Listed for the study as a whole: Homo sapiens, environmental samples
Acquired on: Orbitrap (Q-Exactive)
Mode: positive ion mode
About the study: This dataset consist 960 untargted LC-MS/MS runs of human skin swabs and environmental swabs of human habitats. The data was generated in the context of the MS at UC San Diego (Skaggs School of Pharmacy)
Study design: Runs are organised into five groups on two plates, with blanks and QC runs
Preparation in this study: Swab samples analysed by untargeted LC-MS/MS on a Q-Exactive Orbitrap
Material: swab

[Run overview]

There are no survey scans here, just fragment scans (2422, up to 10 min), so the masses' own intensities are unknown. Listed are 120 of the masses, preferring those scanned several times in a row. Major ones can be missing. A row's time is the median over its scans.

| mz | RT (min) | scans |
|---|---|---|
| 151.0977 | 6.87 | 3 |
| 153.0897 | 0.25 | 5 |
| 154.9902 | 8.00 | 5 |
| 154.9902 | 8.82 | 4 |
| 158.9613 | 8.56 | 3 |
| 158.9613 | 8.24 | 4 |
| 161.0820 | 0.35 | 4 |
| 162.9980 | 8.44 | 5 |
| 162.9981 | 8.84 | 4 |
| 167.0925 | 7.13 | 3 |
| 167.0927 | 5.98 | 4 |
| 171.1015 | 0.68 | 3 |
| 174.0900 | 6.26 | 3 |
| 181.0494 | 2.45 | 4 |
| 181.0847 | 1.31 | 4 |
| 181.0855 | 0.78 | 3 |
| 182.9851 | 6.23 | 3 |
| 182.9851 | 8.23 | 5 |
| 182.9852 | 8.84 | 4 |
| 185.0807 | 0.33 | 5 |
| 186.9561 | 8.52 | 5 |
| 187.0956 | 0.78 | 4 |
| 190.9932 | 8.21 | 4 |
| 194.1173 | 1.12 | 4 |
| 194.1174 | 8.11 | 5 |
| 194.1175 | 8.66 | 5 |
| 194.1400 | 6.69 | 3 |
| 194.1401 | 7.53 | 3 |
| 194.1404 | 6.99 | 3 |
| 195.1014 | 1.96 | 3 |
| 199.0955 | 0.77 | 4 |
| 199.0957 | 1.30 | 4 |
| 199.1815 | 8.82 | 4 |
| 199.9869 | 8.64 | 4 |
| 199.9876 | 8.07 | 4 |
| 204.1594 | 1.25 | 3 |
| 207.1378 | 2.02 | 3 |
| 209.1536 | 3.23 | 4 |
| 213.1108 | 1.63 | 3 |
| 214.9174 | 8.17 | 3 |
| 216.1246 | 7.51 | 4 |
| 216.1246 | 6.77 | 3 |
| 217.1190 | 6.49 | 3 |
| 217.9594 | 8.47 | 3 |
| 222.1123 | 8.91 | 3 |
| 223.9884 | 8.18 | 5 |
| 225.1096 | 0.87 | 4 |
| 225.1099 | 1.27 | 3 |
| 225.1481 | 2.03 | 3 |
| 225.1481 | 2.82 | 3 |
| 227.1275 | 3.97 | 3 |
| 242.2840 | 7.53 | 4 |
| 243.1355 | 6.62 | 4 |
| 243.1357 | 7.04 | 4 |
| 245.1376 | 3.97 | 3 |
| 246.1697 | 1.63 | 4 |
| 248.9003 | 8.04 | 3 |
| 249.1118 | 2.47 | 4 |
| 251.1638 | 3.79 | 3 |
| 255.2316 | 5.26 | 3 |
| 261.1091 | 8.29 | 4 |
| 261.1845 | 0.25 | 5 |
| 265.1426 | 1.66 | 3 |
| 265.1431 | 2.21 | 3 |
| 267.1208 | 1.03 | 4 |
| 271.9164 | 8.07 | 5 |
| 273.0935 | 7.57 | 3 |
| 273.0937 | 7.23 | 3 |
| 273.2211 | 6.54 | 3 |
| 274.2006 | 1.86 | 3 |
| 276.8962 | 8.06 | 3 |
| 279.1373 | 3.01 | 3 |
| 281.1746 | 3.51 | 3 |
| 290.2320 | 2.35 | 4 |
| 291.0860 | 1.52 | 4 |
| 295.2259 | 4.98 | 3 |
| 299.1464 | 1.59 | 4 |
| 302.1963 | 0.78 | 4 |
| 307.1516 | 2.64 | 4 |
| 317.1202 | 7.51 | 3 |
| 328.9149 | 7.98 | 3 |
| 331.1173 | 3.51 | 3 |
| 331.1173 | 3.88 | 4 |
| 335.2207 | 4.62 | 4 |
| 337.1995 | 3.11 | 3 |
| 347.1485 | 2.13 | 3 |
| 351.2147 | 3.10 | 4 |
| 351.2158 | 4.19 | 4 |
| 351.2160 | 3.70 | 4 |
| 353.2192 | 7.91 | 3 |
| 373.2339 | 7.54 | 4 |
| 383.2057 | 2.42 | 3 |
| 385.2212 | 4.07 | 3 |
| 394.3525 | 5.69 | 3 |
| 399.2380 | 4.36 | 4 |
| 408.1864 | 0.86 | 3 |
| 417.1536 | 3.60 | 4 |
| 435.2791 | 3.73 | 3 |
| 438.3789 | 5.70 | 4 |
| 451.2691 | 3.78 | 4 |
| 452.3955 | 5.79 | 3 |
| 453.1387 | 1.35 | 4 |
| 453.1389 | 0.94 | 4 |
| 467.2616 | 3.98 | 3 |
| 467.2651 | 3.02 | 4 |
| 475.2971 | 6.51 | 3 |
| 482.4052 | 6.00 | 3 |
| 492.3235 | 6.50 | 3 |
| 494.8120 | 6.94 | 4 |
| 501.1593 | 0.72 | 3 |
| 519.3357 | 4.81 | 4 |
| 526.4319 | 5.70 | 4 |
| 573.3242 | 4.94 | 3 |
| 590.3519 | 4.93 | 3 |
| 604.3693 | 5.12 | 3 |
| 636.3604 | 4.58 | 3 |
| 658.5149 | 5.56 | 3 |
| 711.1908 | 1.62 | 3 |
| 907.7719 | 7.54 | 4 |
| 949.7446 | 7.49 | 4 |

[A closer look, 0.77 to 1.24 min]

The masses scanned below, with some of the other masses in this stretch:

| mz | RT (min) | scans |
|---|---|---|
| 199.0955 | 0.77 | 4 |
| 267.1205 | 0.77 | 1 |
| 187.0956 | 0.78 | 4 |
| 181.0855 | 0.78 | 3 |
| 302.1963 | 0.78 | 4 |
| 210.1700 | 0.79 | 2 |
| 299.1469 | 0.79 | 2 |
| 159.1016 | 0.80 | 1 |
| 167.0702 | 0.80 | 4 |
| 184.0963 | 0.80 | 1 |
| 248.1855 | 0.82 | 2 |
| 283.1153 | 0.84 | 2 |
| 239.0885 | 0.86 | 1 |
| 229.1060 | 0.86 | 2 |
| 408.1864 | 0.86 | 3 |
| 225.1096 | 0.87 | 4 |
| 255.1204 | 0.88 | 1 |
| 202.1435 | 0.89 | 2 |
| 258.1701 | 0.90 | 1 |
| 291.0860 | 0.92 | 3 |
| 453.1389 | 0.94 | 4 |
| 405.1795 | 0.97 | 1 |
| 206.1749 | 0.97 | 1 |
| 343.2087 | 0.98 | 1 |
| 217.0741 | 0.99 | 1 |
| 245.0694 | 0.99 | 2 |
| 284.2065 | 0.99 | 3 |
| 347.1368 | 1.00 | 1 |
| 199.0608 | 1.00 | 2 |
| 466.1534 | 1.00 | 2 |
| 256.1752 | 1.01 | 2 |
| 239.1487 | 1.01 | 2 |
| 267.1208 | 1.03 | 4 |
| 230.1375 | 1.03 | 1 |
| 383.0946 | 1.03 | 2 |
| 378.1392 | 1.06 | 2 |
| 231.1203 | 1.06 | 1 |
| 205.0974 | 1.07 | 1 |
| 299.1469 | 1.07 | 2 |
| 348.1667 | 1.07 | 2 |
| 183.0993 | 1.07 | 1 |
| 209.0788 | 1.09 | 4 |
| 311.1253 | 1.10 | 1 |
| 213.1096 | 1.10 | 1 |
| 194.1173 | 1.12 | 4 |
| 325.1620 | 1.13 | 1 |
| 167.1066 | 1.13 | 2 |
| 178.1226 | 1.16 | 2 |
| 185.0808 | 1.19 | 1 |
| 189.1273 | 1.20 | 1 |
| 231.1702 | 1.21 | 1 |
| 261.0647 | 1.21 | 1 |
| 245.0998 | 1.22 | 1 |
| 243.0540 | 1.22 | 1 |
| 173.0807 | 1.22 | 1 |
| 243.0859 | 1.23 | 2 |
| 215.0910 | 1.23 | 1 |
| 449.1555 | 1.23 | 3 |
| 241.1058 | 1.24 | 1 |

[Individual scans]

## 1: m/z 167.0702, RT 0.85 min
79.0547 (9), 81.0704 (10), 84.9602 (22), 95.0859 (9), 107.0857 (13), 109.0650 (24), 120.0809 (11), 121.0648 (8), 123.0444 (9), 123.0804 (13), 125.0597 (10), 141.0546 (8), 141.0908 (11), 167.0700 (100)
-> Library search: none. Formula: undetermined. Losses from the precursor: C2H2O to 125.0597, CH2O2 to 121.0648, C3H2O3 to 81.0704. Small ions: 141.0546 C7H9O3+, 125.0597 C7H9O2+, 123.0444 C7H7O2+, 121.0648 C8H9O+, 109.0650 C7H9O+, 107.0857 C8H11+, 95.0859 C7H11+, 81.0704 C6H9+, 79.0547 C6H7+.

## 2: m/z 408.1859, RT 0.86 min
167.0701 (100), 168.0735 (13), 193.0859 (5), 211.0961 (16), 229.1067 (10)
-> [M+NH4]+ of C17H26O10; a weak lead is COc1cc(CC(O)CO)cc(OC)c1OC1OC(CO)C(O)C(O)C1O or something close to it.
Peak assignments:
- 229.1067: C11H17O5+
- 211.0961: C11H15O4+
- 193.0859: C11H13O3+
- 167.0701: C9H11O3+

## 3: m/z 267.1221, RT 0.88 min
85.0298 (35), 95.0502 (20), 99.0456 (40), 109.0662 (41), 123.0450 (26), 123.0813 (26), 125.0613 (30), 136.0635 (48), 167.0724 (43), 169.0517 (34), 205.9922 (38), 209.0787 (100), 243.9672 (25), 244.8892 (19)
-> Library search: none. Formula: undetermined.

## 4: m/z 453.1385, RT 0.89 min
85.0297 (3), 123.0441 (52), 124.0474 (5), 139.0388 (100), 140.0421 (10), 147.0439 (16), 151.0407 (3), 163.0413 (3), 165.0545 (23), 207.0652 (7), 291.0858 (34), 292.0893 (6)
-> [M+H]+ of C21H24O11; a weak lead is Catechin 7-O-glucopyranoside, OCC1OC(Oc2cc(O)c3c(c2)OC(c2ccc(O)c(O)c2)C(O)C3)C(O)C(O)C1O or something close to it.
Peak assignments:
- 291.0858: C15H15O6+
- 207.0652: C11H11O4+
- 165.0545: C9H9O3+
- 147.0439: C9H7O2+
- 139.0388: C7H7O3+
- 123.0441: C7H7O2+

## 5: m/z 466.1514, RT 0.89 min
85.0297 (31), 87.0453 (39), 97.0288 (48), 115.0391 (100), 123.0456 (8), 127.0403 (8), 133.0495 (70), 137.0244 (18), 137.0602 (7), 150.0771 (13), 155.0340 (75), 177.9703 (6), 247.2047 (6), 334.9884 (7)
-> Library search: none. Formula: undetermined. Small ions: 137.0602 C8H9O2+, 115.0391 C5H7O3+, 97.0288 C5H5O2+.

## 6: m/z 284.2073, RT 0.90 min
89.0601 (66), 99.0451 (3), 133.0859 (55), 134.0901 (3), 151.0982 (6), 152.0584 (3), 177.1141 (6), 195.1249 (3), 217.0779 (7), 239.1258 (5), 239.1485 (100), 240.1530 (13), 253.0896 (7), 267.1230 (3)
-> [M+NH4]+ of C12H26O6; best candidate, uncertain: 3,6,9,12,15-Pentaoxaheptadecan-1-ol, CCOCCOCCOCCOCCOCCO. Likely class: Organooxygen compounds.
Peak assignments:
- 239.1485: C10H23O6+ (C2H7N lost)
- 89.0601: C4H9O2+
Chance of each structure for C12H26O6 [M+NH4]+:
- 3,6,9,12,15-Pentaoxaheptadecan-1-ol, CCOCCOCCOCCOCCOCCO 0.52
- something else 0.48

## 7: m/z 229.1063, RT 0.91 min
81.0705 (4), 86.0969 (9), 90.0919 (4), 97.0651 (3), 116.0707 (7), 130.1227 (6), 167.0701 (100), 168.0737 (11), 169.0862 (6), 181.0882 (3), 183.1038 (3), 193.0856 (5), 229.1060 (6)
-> Ion C11H17O5+, likely [M+H]+ of C11H16O5; structure open.
Peak assignments:
- 229.1060: C11H17O5+ precursor
- 193.0856: C11H13O3+ (2 H2O lost)
- 169.0862: C9H13O3+ (C2H4O2 lost)
- 167.0701: C9H11O3+ (C2H6O2 lost)
- 81.0705: C6H9+

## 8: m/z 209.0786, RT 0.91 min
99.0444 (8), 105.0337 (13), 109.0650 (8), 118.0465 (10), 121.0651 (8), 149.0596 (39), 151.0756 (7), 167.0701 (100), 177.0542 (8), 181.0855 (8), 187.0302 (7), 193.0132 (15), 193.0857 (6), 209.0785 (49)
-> Best ion formula, uncertain: C9H14NaO4+. A better scan would help confirm this.
Peak assignments:
- 209.0785: C9H14NaO4+ precursor
- 167.0701: C9H11O3+
- 151.0756: C9H11O2+
- 149.0596: C9H9O2+
- 121.0651: C8H9O+
- 109.0650: C7H9O+
- 105.0337: C7H5O+
- 99.0444: C5H7O2+

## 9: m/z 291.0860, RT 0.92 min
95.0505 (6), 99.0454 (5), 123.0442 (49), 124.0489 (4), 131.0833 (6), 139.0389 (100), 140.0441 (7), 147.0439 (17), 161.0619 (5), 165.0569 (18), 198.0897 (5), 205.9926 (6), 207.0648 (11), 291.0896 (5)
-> Putatively epicatechin (C15H14O6, [M+H]+): Oc1cc(O)c2c(c1)OC(c1ccc(O)c(O)c1)C(O)C2 The isomer 3`,4,4`,5,7-Pentahydroxyflavan (Oc1cc(O)c2c(c1)OC(c1ccc(O)c(O)c1)CC2O) fits about as well. Class: Flavonoids.
Peak assignments:
- 291.0896: C15H15O6+ precursor
- 207.0648: C11H11O4+ (C4H4O2 lost)
- 147.0439: C9H7O2+
- 139.0389: C7H7O3+
- 123.0442: C7H7O2+

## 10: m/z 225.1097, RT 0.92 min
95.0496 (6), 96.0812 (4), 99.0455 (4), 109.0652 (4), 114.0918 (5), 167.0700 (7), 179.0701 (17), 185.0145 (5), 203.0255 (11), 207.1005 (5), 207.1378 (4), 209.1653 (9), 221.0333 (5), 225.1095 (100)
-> Ion C10H18NaO4+, likely [M+Na]+ of C10H18O4; structure open.

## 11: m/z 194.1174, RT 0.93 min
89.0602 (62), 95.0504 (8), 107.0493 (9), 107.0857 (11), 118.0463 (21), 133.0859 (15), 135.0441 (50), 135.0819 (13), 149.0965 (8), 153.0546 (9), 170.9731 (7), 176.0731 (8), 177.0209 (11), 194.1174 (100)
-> Composition C11H16NO2+; not identified further.
Peak assignments:
- 194.1174: C11H16NO2+ precursor
- 135.0441: C8H7O2+ (C3H9N lost)
- 107.0857: C8H11+ (C3H5NO2 lost)
- 107.0493: C7H7O+ (C4H9NO lost)

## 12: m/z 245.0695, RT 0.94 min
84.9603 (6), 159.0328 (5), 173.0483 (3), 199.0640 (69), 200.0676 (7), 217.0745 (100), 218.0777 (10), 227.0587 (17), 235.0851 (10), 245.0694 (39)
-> Reads as metal adduct ion.

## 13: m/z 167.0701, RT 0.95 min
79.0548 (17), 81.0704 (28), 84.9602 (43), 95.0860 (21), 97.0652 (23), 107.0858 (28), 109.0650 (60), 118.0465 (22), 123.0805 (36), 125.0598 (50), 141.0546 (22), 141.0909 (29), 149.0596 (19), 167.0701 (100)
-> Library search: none. Formula: undetermined. Losses from the precursor: H2O to 149.0596, C2H2O to 125.0598, C3H2O3 to 81.0704. Small ions: 141.0546 C7H9O3+, 125.0598 C7H9O2+, 109.0650 C7H9O+, 107.0858 C8H11+, 97.0652 C6H9O+, 95.0860 C7H11+, 81.0704 C6H9+, 79.0548 C6H7+.

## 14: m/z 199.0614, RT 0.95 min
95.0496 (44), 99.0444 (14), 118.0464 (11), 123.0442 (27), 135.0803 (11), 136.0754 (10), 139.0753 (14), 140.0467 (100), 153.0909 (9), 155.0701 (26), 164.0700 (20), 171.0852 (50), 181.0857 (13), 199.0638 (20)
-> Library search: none. Formula: undetermined. Small ions: 155.0701 C8H11O3+, 123.0442 C7H7O2+, 99.0444 C5H7O2+, 95.0496 C6H7O+.

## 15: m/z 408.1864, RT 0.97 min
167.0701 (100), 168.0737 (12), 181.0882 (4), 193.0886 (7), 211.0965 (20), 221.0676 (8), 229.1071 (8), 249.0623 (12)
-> [M+NH4]+ of C17H26O10; a weak lead is COc1cc(CC(O)CO)cc(OC)c1OC1OC(CO)C(O)C(O)C1O or something close to it.
Peak assignments:
- 229.1071: C11H17O5+
- 211.0965: C11H15O4+
- 167.0701: C9H11O3+

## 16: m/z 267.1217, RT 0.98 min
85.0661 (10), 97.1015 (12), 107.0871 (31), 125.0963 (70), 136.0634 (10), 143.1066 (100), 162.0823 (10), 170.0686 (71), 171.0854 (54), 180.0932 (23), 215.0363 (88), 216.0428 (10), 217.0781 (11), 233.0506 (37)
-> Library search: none. Formula: undetermined. Small ions: 143.1066 C8H15O2+, 97.1015 C7H13+.

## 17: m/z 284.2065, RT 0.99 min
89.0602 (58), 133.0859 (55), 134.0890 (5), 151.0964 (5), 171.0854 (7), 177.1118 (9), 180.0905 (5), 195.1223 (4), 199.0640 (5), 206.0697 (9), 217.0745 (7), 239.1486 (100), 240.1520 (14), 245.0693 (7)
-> Ion C12H30NO6+, likely [M+NH4]+ of C12H26O6; structure open. A better scan would help confirm this.
Peak assignments:
- 239.1486: C10H23O6+ (C2H7N lost)
- 195.1223: C8H19O5+ (C4H11NO lost)
- 151.0964: C6H15O4+
- 89.0602: C4H9O2+

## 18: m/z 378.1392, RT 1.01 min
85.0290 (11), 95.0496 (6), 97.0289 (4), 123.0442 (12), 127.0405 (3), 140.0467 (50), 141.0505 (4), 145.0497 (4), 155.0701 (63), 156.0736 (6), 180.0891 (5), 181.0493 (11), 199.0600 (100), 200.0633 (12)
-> [M+NH4]+ of C15H20O10: Glucosyringic acid, COc1cc(C(=O)O)cc(OC)c1OC1OC(CO)C(O)C(O)C1O, or an isomer much like it.
Peak assignments:
- 199.0600: C9H11O5+
- 181.0493: C9H9O4+
- 155.0701: C8H11O3+
- 145.0497: C6H9O4+
- 140.0467: C7H8O3+•
- 123.0442: C7H7O2+
- 97.0289: C5H5O2+
- 95.0496: C6H7O+
- 85.0290: C4H5O2+
Chance of each structure for C15H20O10 [M+NH4]+:
- Glucosyringic acid, COc1cc(C(=O)O)cc(OC)c1OC1OC(CO)C(O)C(O)C1O 0.40
- Benzoic acid + 1O, 2MeO, O-Hex, COc1cc(C(=O)OC2OC(CO)C(O)C(O)C2O)cc(OC)c1O 0.12
- something else 0.48

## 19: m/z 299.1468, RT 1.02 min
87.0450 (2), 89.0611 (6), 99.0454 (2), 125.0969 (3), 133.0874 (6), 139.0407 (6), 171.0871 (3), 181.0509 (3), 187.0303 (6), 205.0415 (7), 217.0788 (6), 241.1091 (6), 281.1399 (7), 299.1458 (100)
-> Best ion formula, uncertain: C13H24NaO6+. A better scan would help confirm this.

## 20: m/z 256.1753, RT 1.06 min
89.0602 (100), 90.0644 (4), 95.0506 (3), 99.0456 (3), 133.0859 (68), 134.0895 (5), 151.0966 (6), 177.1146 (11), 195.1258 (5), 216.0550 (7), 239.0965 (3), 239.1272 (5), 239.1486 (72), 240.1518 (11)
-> Composition C10H26NO6+; not identified further. This ion alone may not settle the call.
Peak assignments:
- 239.1486: C10H23O6+ (NH3 lost)
- 151.0966: C6H15O4+
- 89.0602: C4H9O2+

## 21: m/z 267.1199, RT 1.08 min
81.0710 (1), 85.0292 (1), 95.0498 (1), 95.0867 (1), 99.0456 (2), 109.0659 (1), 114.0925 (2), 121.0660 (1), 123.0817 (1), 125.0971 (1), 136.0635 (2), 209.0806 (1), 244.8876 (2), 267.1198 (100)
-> Best ion formula, uncertain: C12H20NaO5+. A better scan would help confirm this.

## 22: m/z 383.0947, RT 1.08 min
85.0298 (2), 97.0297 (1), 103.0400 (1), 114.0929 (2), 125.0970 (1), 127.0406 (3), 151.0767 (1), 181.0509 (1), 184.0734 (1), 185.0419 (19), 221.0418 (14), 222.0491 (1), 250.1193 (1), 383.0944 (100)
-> Comes out with scan 18, and together they fit one molecule, C15H20O10, as [M+NH4]+ there and [M+Na]+ here. Without that clue: [M+Na]+ of C15H20O10; probably Benzoic acid + 1O, 2MeO, O-Hex, COc1cc(C(=O)OC2OC(CO)C(O)C(O)C2O)cc(OC)c1O or a near isomer.
Peak assignments:
- 383.0944: C15H20NaO10+ precursor
- 221.0418: C9H10NaO5+
- 185.0419: C6H10NaO5+
- 103.0400: C4H7O3+
Chance of each structure for C15H20O10 [M+Na]+:
- Benzoic acid + 1O, 2MeO, O-Hex, COc1cc(C(=O)OC2OC(CO)C(O)C(O)C2O)cc(OC)c1O 0.13
- Glucosyringic acid, COc1cc(C(=O)O)cc(OC)c1OC1OC(CO)C(O)C(O)C1O 0.04
- something else 0.83

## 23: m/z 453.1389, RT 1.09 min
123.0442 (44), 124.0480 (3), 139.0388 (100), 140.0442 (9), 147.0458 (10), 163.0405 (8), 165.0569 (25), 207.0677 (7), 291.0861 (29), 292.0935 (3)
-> [M+H]+ of C21H24O11; a weak lead is Catechin 7-O-glucopyranoside, OCC1OC(Oc2cc(O)c3c(c2)OC(c2ccc(O)c(O)c2)C(O)C3)C(O)C(O)C1O or something close to it. Likely class: Flavonoids.
Peak assignments:
- 291.0861: C15H15O6+
- 139.0388: C7H7O3+
- 123.0442: C7H7O2+

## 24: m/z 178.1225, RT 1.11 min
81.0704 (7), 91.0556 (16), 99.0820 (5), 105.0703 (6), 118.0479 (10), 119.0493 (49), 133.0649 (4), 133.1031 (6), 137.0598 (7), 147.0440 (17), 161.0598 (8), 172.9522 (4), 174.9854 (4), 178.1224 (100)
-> Best ion formula, uncertain: C11H16NO+.

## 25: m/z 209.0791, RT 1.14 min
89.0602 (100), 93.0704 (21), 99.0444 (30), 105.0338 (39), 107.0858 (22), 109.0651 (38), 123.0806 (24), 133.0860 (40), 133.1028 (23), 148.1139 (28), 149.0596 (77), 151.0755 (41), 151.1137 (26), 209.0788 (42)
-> Composition C11H13O4+; not identified further.
Peak assignments:
- 209.0788: C11H13O4+ precursor
- 151.0755: C9H11O2+ (C2H2O2 lost)
- 149.0596: C9H9O2+ (C2H4O2 lost)
- 109.0651: C7H9O+
- 107.0858: C8H11+
- 105.0338: C7H5O+
- 99.0444: C5H7O2+
- 93.0704: C7H9+
- 89.0602: C4H9O2+

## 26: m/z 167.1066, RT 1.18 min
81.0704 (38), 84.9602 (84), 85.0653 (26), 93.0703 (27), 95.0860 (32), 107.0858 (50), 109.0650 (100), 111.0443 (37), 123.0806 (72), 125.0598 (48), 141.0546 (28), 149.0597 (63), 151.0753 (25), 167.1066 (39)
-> Ion C10H15O2+, likely [M+H]+ of C10H14O2; structure open.
Peak assignments:
- 167.1066: C10H15O2+ precursor
- 151.0753: C9H11O2+ (CH4 lost)
- 125.0598: C7H9O2+ (C3H6 lost)
- 111.0443: C6H7O2+ (C4H8 lost)
- 109.0650: C7H9O+ (C3H6O lost)
- 107.0858: C8H11+ (C2H4O2 lost)
- 95.0860: C7H11+ (C3H4O2 lost)
- 93.0703: C7H9+ (C3H6O2 lost)
- 85.0653: C5H9O+ (C5H6O lost)
- 81.0704: C6H9+ (C4H6O2 lost)

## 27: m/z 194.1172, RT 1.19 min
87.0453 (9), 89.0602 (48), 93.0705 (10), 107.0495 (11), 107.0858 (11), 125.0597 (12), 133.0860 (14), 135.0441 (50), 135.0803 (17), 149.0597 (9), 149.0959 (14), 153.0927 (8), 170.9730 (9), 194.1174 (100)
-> Composition C11H16NO2+; not identified further.
Peak assignments:
- 194.1174: C11H16NO2+ precursor
- 149.0597: C9H9O2+ (C2H7N lost)
- 135.0441: C8H7O2+ (C3H9N lost)
- 125.0597: C7H9O2+ (C4H7N lost)
- 107.0858: C8H11+ (C3H5NO2 lost)
- 107.0495: C7H7O+ (C4H9NO lost)
- 93.0705: C7H9+

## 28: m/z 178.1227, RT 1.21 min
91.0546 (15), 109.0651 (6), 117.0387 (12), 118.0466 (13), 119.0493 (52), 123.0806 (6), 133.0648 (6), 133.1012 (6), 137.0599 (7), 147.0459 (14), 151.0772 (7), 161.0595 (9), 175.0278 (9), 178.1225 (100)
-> Composition C11H16NO+; not identified further.
Peak assignments:
- 178.1225: C11H16NO+ precursor
- 133.0648: C9H9O+ (C2H7N lost)
- 119.0493: C8H7O+ (C3H9N lost)
- 109.0651: C7H9O+ (C4H7N lost)
- 91.0546: C7H7+ (C4H9NO lost)

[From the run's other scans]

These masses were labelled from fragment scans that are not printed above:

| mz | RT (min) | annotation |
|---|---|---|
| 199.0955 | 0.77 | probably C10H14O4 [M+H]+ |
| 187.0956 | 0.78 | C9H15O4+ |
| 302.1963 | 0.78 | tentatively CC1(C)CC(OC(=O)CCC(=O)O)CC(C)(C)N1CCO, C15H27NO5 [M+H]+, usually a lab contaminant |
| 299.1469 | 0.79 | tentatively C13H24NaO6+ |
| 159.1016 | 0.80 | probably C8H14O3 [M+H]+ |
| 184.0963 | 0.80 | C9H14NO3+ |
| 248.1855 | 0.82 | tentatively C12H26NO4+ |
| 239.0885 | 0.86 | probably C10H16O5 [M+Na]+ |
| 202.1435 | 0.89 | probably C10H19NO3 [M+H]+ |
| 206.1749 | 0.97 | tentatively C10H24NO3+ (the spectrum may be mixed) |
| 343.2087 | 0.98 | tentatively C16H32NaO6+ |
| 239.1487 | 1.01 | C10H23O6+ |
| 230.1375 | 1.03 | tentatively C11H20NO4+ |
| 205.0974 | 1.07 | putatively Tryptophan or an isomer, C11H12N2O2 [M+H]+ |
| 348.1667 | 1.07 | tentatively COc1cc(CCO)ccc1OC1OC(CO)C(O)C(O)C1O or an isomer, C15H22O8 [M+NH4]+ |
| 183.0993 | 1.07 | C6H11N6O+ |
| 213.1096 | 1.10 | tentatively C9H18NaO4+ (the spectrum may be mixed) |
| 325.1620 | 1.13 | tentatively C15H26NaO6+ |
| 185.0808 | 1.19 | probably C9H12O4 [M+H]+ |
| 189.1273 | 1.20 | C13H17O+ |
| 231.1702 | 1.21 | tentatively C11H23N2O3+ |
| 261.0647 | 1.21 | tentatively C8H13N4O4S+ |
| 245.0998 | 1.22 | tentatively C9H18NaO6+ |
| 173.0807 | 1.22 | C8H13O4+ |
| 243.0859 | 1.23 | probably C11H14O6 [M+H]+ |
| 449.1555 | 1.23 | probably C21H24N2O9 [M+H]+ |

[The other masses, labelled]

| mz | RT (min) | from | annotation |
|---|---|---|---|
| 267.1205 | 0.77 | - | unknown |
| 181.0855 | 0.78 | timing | probably [M+H-H2O]+ of the molecule that gives 199.0955 (C10H14O4) |
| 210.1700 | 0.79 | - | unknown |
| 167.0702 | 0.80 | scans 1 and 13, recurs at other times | unknown (perhaps background, or a peak's tail) |
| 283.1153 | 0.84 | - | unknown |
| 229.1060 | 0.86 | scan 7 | probably C11H16O5 [M+H]+ |
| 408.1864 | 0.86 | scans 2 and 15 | tentatively COc1cc(CC(O)CO)cc(OC)c1OC1OC(CO)C(O)C(O)C1O or an isomer, C17H26O10 [M+NH4]+ |
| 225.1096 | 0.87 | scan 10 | probably C10H18O4 [M+Na]+ |
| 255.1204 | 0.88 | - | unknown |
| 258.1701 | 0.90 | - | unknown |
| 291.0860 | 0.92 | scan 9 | putatively epicatechin or an isomer, C15H14O6 [M+H]+ |
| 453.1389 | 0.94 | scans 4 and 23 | tentatively Catechin 7-O-glucopyranoside or an isomer, C21H24O11 [M+H]+ |
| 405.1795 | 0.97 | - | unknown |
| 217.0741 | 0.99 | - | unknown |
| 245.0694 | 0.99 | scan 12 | probably a metal adduct ion |
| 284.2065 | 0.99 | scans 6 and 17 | tentatively 3,6,9,12,15-Pentaoxaheptadecan-1-ol, C12H26O6 [M+NH4]+, usually a lab contaminant |
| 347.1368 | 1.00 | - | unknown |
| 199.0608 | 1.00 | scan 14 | unknown |
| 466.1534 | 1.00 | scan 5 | unknown |
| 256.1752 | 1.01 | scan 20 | probably C10H26NO6+ |
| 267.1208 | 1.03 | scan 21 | tentatively C12H20NaO5+ |
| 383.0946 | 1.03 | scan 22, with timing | likely Benzoic acid + 1O, 2MeO, O-Hex or an isomer, C15H20O10 [M+Na]+, though it may just be [M+Na]+ of the molecule that gives 378.1392 (Glucosyringic acid or an isomer) |
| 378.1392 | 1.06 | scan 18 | Glucosyringic acid or an isomer, C15H20O10 [M+NH4]+ |
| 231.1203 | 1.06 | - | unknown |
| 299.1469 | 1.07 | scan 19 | tentatively C13H24NaO6+ |
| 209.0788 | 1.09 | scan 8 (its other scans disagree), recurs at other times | tentatively C9H14NaO4+ (perhaps background, or a peak's tail) |
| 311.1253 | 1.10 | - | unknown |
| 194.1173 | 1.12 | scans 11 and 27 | C11H16NO2+ |
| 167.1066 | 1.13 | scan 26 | probably C10H14O2 [M+H]+ |
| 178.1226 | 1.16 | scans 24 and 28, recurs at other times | tentatively C11H16NO+ (perhaps background, or a peak's tail) |
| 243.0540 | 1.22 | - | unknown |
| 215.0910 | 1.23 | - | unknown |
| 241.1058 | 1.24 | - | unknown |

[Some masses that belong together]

- At 0.77 min, 2 masses probably come from one molecule, C10H14O4: 199.0955 [M+H]+ and 181.0855 [M+H-H2O]+.